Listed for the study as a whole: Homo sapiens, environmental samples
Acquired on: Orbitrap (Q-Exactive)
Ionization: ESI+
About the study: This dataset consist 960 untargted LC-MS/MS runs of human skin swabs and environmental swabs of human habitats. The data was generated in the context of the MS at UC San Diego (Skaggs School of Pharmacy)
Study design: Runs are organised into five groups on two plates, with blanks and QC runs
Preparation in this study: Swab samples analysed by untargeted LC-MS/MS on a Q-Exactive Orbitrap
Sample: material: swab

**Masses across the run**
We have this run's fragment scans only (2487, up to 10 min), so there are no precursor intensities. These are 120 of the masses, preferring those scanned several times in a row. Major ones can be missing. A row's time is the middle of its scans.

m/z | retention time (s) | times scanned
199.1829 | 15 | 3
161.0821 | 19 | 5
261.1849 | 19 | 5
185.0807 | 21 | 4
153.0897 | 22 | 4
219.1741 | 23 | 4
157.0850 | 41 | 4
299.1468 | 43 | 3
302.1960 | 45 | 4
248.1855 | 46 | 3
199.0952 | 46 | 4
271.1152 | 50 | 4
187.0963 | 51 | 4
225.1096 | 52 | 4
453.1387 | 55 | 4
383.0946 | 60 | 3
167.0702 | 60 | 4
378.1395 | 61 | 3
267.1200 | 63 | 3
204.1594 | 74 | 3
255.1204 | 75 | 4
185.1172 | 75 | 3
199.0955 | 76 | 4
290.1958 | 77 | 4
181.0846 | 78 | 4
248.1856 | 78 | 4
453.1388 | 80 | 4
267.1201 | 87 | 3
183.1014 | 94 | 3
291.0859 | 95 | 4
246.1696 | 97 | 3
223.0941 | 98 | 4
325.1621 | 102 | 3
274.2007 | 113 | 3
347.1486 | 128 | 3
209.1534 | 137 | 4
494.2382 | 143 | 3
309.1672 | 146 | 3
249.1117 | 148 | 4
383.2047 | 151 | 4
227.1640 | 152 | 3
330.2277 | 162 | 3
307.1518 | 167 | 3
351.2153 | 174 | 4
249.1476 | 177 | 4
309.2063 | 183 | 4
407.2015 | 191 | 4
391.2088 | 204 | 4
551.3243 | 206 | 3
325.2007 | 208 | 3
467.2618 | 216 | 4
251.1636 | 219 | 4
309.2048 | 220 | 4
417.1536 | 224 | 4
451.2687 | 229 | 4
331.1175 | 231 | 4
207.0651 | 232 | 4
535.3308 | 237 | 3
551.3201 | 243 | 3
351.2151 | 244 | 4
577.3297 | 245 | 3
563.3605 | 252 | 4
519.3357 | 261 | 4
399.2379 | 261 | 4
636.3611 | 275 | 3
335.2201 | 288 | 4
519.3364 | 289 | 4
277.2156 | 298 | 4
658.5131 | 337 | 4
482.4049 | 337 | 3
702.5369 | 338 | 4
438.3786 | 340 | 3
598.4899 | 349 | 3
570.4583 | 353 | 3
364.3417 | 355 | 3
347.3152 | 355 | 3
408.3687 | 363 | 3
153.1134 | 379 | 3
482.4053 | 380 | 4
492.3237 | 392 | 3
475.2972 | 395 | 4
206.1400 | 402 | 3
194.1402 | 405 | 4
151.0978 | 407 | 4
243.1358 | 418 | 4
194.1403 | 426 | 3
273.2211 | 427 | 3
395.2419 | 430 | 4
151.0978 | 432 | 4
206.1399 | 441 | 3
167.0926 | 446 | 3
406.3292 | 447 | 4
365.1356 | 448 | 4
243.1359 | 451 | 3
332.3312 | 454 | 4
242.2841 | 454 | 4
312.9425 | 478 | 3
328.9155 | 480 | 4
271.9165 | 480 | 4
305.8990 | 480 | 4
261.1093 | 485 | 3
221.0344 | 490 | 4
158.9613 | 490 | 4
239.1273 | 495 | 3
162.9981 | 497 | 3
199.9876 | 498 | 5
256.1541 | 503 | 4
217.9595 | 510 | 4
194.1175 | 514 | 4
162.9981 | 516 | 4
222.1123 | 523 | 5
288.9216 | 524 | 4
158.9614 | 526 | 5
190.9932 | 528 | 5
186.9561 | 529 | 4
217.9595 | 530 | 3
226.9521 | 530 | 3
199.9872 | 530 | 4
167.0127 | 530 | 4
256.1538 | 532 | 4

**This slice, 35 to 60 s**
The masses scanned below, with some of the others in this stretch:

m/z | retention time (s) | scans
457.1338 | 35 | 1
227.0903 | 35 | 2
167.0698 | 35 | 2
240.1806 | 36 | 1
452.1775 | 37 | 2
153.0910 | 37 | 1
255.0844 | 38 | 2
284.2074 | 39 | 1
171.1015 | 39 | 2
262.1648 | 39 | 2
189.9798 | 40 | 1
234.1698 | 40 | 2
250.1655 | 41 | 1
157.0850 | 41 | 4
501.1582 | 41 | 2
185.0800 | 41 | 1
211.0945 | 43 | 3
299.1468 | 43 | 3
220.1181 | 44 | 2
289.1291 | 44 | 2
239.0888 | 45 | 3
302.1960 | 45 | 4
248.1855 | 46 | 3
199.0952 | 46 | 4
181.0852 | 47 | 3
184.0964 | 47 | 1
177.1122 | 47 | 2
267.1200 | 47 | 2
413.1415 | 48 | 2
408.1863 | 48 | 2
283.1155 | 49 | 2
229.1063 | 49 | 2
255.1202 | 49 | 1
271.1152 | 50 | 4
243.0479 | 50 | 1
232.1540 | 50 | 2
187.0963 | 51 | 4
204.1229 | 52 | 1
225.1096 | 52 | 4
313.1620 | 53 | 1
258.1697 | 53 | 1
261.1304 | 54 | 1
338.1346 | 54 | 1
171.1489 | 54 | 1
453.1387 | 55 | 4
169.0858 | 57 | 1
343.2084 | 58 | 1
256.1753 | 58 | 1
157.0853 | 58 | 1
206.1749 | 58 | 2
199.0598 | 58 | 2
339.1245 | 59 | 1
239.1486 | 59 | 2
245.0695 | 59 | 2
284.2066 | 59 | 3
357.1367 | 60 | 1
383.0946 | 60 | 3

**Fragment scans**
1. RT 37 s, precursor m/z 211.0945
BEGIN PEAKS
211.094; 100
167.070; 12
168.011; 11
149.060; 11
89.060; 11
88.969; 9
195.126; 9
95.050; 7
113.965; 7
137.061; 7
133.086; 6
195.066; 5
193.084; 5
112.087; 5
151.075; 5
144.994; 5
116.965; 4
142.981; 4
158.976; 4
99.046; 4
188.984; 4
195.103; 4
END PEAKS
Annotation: Best ion formula, uncertain: C9H16NaO4+. This scan alone may not settle the call.

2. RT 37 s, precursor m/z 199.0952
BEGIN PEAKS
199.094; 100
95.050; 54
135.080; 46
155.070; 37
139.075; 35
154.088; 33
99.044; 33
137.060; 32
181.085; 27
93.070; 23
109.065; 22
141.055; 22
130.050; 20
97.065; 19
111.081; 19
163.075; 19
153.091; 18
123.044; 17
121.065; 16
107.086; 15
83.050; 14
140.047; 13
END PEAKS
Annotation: Losses from the precursor: H2O to 181.085, 2 H2O to 163.075, CH2O2 to 153.091, C2H4O2 to 139.075. Fragments with one fitting formula: 155.070 C8H11O3+, 141.055 C7H9O3+, 130.050 C5H8NO3+, 123.044 C7H7O2+, 121.065 C8H9O+, 111.081 C7H11O+, 109.065 C7H9O+, 107.086 C8H11+, 99.044 C5H7O2+, 97.065 C6H9O+, 95.050 C6H7O+, 93.070 C7H9+, 83.050 C5H7O+. No confident formula. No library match.

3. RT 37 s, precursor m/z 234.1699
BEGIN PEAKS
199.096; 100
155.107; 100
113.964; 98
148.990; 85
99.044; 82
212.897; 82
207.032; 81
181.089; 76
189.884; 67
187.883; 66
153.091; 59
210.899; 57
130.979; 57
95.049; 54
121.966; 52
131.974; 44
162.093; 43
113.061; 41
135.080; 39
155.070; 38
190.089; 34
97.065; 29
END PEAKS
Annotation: C11H24NO4+; most likely C11H20O4 as [M+NH4]+. No structure assigned. Much of the strong signal is not assigned to this ion.

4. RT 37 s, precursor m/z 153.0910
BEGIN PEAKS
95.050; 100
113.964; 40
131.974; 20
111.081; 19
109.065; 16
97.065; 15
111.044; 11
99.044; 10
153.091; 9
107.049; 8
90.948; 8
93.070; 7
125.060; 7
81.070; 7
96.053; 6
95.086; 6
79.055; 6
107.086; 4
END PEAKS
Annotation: C9H13O2+; most likely C9H12O2 as [M+H]+. No structure assigned.
Annotated peaks: 153.091 precursor; 125.060 C7H9O2+ loss of C2H4; 111.081 C7H11O+ loss of C2H2O; 111.044 C6H7O2+ loss of C3H6; 109.065 C7H9O+ loss of C2H4O; 107.086 C8H11+ loss of CH2O2; 107.049 C7H7O+ loss of C2H6O; 99.044 C5H7O2+ loss of C4H6; 97.065 C6H9O+ loss of C3H4O; 95.086 C7H11+ loss of C2H2O2; 95.050 C6H7O+ loss of C3H6O; 93.070 C7H9+ loss of C2H4O2; 81.070 C6H9+ loss of C3H4O2; 79.055 C6H7+ loss of C3H6O2

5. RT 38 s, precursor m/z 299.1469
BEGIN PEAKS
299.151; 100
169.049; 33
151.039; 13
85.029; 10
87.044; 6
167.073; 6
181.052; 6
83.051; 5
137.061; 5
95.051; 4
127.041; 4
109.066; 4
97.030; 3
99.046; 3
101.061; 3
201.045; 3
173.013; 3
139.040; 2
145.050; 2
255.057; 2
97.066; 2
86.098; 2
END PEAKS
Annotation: Fragments with one fitting formula: 87.044 C4H7O2+, 85.029 C4H5O2+. No confident formula. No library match.

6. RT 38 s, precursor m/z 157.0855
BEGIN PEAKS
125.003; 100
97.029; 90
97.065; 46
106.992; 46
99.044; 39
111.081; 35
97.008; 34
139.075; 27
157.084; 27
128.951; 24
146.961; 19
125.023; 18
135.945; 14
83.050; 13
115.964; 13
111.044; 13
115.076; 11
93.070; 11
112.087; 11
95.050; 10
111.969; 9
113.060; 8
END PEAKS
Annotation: C8H13O3+; most likely C8H12O3 as [M+H]+. No structure assigned. This scan alone may not settle the call.
Annotated peaks: 139.075 C8H11O2+ loss of H2O; 115.076 C6H11O2+ loss of C2H2O; 113.060 C6H9O2+ loss of C2H4O; 111.081 C7H11O+ loss of CH2O2; 111.044 C6H7O2+ loss of C2H6O; 99.044 C5H7O2+ loss of C3H6O; 97.065 C6H9O+ loss of C2H4O2; 97.029 C5H5O2+ loss of C3H8O; 95.050 C6H7O+ loss of C2H6O2; 93.070 C7H9+ loss of CH2O2 + H2O; 83.050 C5H7O+ loss of C3H6O2

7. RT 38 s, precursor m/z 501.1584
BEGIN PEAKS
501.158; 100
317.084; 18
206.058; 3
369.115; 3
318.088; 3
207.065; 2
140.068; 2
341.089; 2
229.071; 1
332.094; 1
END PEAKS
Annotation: Tentatively COc1cc(OC)c(OC2OC(COC3OCC(O)(CO)C3O)C(O)C(O)C2O)c(OC)c1 or a related isomer (C20H30O13, [M+Na]+). Likely class: Organooxygen compounds.
Annotated peaks: 501.158 precursor; 369.115 C15H22NaO9+; 317.084 C11H18NaO9+; 229.071 C10H13O6+; 207.065 C11H11O4+; 206.058 C11H10O4+•

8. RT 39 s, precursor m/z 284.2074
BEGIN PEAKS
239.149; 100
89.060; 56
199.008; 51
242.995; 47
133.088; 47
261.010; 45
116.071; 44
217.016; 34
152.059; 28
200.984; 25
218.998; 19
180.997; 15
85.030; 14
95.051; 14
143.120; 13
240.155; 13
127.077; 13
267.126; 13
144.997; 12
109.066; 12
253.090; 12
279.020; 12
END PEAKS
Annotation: The ion is C12H30NO6+. This scan alone may not settle the call.

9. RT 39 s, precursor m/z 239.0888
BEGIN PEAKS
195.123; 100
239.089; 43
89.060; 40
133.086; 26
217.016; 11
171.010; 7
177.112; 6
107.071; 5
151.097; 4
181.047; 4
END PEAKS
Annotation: The ion is C10H16NaO5+. This scan alone may not settle the call. Much of the strong signal is not assigned to this ion.

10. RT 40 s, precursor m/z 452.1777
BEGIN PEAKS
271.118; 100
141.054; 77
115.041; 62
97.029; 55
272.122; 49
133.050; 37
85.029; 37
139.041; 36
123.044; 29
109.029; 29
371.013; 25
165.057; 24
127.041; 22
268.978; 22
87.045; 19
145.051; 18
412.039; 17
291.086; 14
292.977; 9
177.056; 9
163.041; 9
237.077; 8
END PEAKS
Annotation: Best ion formula, uncertain: C18H30NO12+.
Annotated peaks: 291.086 C15H15O6+; 271.118 C13H19O6+; 177.056 C10H9O3+; 165.057 C12H7N+•; 141.054 C7H9O3+; 133.050 C5H9O4+; 123.044 C7H7O2+; 109.029 C6H5O2+; 97.029 C5H5O2+; 85.029 C4H5O2+

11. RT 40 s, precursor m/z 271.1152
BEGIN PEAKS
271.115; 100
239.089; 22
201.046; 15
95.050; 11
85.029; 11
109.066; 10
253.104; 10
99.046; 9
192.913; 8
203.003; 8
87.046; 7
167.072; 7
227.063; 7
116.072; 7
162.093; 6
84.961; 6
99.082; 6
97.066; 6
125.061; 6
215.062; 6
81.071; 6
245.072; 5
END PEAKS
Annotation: Losses from the precursor: H2O to 253.104, CH4O to 239.089. No confident formula. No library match.

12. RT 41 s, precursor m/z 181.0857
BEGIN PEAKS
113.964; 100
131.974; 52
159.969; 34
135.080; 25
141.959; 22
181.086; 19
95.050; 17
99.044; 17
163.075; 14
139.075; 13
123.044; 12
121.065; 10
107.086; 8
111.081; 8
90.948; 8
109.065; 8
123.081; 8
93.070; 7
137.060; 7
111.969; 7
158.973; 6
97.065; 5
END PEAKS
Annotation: Best ion formula, uncertain: C10H13O3+. Much of the strong signal is not assigned to this ion.

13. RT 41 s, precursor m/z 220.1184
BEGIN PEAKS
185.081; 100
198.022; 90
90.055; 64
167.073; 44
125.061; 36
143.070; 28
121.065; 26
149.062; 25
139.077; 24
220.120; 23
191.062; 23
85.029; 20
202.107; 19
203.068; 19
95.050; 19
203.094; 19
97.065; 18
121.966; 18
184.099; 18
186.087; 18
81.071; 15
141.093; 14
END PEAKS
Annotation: The ion is C9H18NO5+. This scan alone may not settle the call.

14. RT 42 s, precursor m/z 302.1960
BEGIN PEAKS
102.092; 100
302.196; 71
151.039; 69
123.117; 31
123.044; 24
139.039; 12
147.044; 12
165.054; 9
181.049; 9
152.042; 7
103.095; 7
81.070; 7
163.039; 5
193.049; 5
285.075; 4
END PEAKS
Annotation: [M+H]+ of C15H27NO5, probably CC1(C)CC(OC(=O)CCC(=O)O)CC(C)(C)N1CCO.
Structure candidates for C15H27NO5 [M+H]+, most likely first: 70% CC1(C)CC(OC(=O)CCC(=O)O)CC(C)(C)N1CCO; 30% something else
Annotated peaks: 302.196 precursor; 165.054 C9H9O3+; 163.039 C9H7O3+; 151.039 C8H7O3+; 147.044 C9H7O2+; 139.039 C7H7O3+; 123.117 C9H15+; 123.044 C7H7O2+; 102.092 C5H12NO+; 81.070 C6H9+

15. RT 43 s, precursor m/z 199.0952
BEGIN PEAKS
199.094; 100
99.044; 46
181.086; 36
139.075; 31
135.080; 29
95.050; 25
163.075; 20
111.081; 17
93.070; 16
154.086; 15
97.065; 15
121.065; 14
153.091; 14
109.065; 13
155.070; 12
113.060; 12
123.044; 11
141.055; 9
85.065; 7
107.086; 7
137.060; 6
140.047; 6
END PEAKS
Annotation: Losses from the precursor: H2O to 181.086, 2 H2O to 163.075, CH2O2 to 153.091, C2H4O2 to 139.075. Fragments with one fitting formula: 155.070 C8H11O3+, 141.055 C7H9O3+, 123.044 C7H7O2+, 121.065 C8H9O+, 113.060 C6H9O2+, 111.081 C7H11O+, 109.065 C7H9O+, 107.086 C8H11+, 99.044 C5H7O2+, 97.065 C6H9O+, 95.050 C6H7O+, 93.070 C7H9+, 85.065 C5H9O+. No confident formula. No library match.

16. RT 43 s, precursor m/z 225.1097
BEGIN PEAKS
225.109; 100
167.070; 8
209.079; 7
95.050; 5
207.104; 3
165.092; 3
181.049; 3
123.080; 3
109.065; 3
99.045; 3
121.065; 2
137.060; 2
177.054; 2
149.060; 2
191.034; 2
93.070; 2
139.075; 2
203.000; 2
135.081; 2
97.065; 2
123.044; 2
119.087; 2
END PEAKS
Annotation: C10H18NaO4+; most likely C10H18O4 as [M+Na]+. No structure assigned.

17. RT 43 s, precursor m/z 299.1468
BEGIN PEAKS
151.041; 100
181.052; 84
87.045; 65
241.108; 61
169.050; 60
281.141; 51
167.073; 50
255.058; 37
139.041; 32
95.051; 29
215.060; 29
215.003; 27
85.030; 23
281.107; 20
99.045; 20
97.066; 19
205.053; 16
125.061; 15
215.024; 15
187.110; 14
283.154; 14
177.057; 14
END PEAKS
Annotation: Fragments with one fitting formula: 87.045 C4H7O2+. No confident formula. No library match.

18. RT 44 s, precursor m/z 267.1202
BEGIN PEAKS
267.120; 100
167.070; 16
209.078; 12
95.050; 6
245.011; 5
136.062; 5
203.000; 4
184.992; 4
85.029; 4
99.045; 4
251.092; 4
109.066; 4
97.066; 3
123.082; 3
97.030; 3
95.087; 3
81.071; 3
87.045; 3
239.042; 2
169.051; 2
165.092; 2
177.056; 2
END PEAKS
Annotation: Best ion formula, uncertain: C12H20NaO5+. This scan alone may not settle the call.

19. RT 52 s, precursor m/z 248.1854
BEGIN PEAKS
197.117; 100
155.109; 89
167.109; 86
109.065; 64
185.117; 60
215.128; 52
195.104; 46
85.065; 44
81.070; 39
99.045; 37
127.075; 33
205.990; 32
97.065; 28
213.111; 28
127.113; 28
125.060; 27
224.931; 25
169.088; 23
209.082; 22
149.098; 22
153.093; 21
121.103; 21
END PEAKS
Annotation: C12H26NO4+; most likely C12H22O4 as [M+NH4]+. No structure assigned. Much of the strong signal is not assigned to this ion.

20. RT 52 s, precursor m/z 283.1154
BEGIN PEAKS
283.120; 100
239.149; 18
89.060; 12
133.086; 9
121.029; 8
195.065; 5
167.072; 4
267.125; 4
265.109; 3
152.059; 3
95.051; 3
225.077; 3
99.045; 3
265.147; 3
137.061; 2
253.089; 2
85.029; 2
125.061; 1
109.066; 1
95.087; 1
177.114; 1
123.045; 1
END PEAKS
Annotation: Fragments with one fitting formula: 133.086 C6H13O3+, 89.060 C4H9O2+. No confident formula. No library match.

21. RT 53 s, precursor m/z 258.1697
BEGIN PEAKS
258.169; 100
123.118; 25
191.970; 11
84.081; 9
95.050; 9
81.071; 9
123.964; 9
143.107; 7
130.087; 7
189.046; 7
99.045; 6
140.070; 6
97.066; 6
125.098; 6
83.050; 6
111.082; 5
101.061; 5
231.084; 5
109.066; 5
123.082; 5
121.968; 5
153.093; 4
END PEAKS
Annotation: Best ion formula, uncertain: C13H24NO4+. This scan alone may not settle the call.

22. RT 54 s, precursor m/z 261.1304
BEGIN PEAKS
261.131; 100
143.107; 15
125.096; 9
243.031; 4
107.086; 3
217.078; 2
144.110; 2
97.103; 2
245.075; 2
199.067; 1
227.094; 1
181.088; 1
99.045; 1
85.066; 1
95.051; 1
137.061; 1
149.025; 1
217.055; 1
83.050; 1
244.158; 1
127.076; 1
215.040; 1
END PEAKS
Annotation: C10H22NaO6+; most likely C10H22O6 as [M+Na]+. No structure assigned. This ion alone may not settle the call.
Annotated peaks: 261.131 precursor; 143.107 C8H15O2+; 107.086 C8H11+

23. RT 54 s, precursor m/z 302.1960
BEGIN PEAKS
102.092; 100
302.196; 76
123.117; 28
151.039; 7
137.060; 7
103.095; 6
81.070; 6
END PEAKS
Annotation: Tentatively CC1(C)CC(OC(=O)CCC(=O)O)CC(C)(C)N1CCO (C15H27NO5, [M+H]+).
Structure candidates for C15H27NO5 [M+H]+, most likely first: 65% CC1(C)CC(OC(=O)CCC(=O)O)CC(C)(C)N1CCO; 5% CC1(C)CC(O)CC(C)(C)N1CCOC(=O)CCC(=O)O; 4% CCON1C(C)(C)CC(OC(=O)CCC(=O)O)CC1(C)C; 3% CC(O)N1C(C)(C)CC(OC(=O)CCC(=O)O)CC1(C)C; 23% something else
Annotated peaks: 302.196 precursor; 151.039 C8H7O3+; 137.060 C8H9O2+; 123.117 C9H15+; 102.092 C5H12NO+; 81.070 C6H9+

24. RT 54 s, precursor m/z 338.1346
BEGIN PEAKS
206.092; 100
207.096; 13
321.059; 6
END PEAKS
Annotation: Tentatively Asp-Phe-Gly, NC(CC(=O)O)C(=O)NC(Cc1ccccc1)C(=O)NCC(=O)O or a related isomer (C15H19N3O6, [M+H]+). This scan alone may not settle the call.
Annotated peaks: 206.092 C10H12N3O2+

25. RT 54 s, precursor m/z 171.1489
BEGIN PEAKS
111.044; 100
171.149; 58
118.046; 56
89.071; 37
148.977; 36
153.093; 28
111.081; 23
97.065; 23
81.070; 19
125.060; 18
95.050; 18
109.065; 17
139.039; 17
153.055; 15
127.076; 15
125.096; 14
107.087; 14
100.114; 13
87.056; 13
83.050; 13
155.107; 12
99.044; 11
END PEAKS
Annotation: Best ion formula, uncertain: C9H19N2O+. This scan alone may not settle the call. Much of the strong signal is not assigned to this ion.

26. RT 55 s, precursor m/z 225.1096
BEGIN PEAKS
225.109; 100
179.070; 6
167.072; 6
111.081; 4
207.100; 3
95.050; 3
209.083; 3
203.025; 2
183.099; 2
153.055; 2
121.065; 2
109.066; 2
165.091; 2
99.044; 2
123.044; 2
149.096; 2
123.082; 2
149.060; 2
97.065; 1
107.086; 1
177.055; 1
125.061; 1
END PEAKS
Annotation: Best ion formula, uncertain: C10H18NaO4+. This scan alone may not settle the call.

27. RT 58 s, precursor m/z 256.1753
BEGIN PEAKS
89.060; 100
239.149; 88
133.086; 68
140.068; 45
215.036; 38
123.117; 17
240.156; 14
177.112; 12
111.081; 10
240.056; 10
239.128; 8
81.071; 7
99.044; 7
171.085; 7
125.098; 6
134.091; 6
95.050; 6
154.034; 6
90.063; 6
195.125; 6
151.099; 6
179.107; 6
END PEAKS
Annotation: Comes out with scan 22, and the two masses fit one molecule, C10H22O6, as [M+Na]+ there and [M+NH4]+ here. [M+NH4]+ of C10H22O6, probably pentaethylene glycol, OCCOCCOCCOCCOCCO. Likely class: Organooxygen compounds.
Structure candidates for C10H22O6 [M+NH4]+, most likely first: 79% pentaethylene glycol, OCCOCCOCCOCCOCCO; 21% something else
Annotated peaks: 239.149 C10H23O6+ loss of NH3; 177.112 C8H17O4+; 133.086 C6H13O3+; 123.117 C9H15+; 111.081 C7H11O+; 99.044 C5H7O2+; 95.050 C6H7O+; 89.060 C4H9O2+; 81.071 C6H9+

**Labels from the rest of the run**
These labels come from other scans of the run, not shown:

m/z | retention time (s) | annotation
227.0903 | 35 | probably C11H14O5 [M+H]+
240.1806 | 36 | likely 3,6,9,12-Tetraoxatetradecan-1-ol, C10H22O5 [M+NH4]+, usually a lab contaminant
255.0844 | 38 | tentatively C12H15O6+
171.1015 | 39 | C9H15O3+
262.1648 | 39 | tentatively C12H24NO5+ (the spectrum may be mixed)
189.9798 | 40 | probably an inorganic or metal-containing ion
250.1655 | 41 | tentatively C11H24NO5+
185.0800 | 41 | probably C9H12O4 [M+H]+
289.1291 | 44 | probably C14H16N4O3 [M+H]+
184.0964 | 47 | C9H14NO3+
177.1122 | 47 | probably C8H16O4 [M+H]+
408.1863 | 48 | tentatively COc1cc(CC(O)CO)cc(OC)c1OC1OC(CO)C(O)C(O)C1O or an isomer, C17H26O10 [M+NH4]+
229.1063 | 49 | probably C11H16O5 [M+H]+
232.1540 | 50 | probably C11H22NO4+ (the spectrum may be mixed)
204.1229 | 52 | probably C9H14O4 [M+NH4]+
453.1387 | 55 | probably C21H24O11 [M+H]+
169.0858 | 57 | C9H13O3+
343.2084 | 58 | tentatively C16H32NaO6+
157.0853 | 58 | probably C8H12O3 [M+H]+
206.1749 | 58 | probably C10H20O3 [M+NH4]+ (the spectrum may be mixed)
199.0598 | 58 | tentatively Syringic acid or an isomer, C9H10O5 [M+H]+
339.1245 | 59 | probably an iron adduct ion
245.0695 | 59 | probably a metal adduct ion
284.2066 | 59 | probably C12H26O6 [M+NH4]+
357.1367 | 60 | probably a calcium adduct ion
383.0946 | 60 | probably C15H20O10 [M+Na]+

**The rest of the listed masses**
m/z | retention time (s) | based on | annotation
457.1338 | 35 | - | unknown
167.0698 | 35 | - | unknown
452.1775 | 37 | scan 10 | tentatively C18H30NO12+
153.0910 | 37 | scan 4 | probably C9H12O2 [M+H]+
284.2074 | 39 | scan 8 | probably C12H30NO6+
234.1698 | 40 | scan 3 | probably C11H20O4 [M+NH4]+ (the spectrum may be mixed)
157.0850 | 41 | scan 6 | probably C8H12O3 [M+H]+
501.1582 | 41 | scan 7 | tentatively COc1cc(OC)c(OC2OC(COC3OCC(O)(CO)C3O)C(O)C(O)C2O)c(OC)c1 or an isomer, C20H30O13 [M+Na]+
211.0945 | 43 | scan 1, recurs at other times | tentatively C9H16NaO4+ (perhaps background, or a peak's tail)
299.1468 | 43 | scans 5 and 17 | unknown
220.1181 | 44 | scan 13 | probably C9H18NO5+
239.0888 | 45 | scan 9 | probably C10H16NaO5+ (the spectrum may be mixed)
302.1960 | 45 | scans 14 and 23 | likely CC1(C)CC(OC(=O)CCC(=O)O)CC(C)(C)N1CCO, C15H27NO5 [M+H]+, usually a lab contaminant
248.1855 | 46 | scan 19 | probably C12H22O4 [M+NH4]+ (the spectrum may be mixed)
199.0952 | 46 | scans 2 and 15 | unknown
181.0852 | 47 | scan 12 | tentatively C10H13O3+ (the spectrum may be mixed)
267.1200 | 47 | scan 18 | tentatively C12H20NaO5+
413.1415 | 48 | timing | probably [M+Na]+ of the molecule that gives 408.1863 (tentatively COc1cc(CC(O)CO)cc(OC)c1OC1OC(CO)C(O)C(O)C1O or an isomer)
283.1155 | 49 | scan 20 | unknown
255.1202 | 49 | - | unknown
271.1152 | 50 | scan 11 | unknown
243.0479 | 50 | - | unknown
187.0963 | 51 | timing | probably [M+H]+ of the molecule that gives 204.1229 (C9H14O4)
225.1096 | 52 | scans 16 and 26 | probably C10H18O4 [M+Na]+
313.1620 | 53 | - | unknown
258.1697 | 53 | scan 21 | tentatively C13H24NO4+
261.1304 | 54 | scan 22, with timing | probably [M+Na]+ of the molecule that gives 256.1753 (likely pentaethylene glycol), usually a lab contaminant
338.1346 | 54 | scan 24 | tentatively Asp-Phe-Gly or an isomer, C15H19N3O6 [M+H]+
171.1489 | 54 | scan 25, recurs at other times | tentatively C9H19N2O+ (the spectrum may be mixed) (perhaps background, or a peak's tail)
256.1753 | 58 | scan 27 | likely pentaethylene glycol, C10H22O6 [M+NH4]+, usually a lab contaminant
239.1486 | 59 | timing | probably [M+H]+ of the molecule that gives 256.1753 (likely pentaethylene glycol), usually a lab contaminant

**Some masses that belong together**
- At 48 s, 2 masses probably come from one molecule, tentatively COc1cc(CC(O)CO)cc(OC)c1OC1OC(CO)C(O)C(O)C1O or an isomer (C17H26O10): 408.1863 [M+NH4]+ and 413.1415 [M+Na]+.
- At 52 s, 2 masses probably come from one molecule, C9H14O4: 204.1229 [M+NH4]+ and 187.0963 [M+H]+.
- At 58 s, 3 masses probably come from one molecule, likely pentaethylene glycol (C10H22O6), usually a lab contaminant: 256.1753 [M+NH4]+, 239.1486 [M+H]+ and 261.1304 [M+Na]+.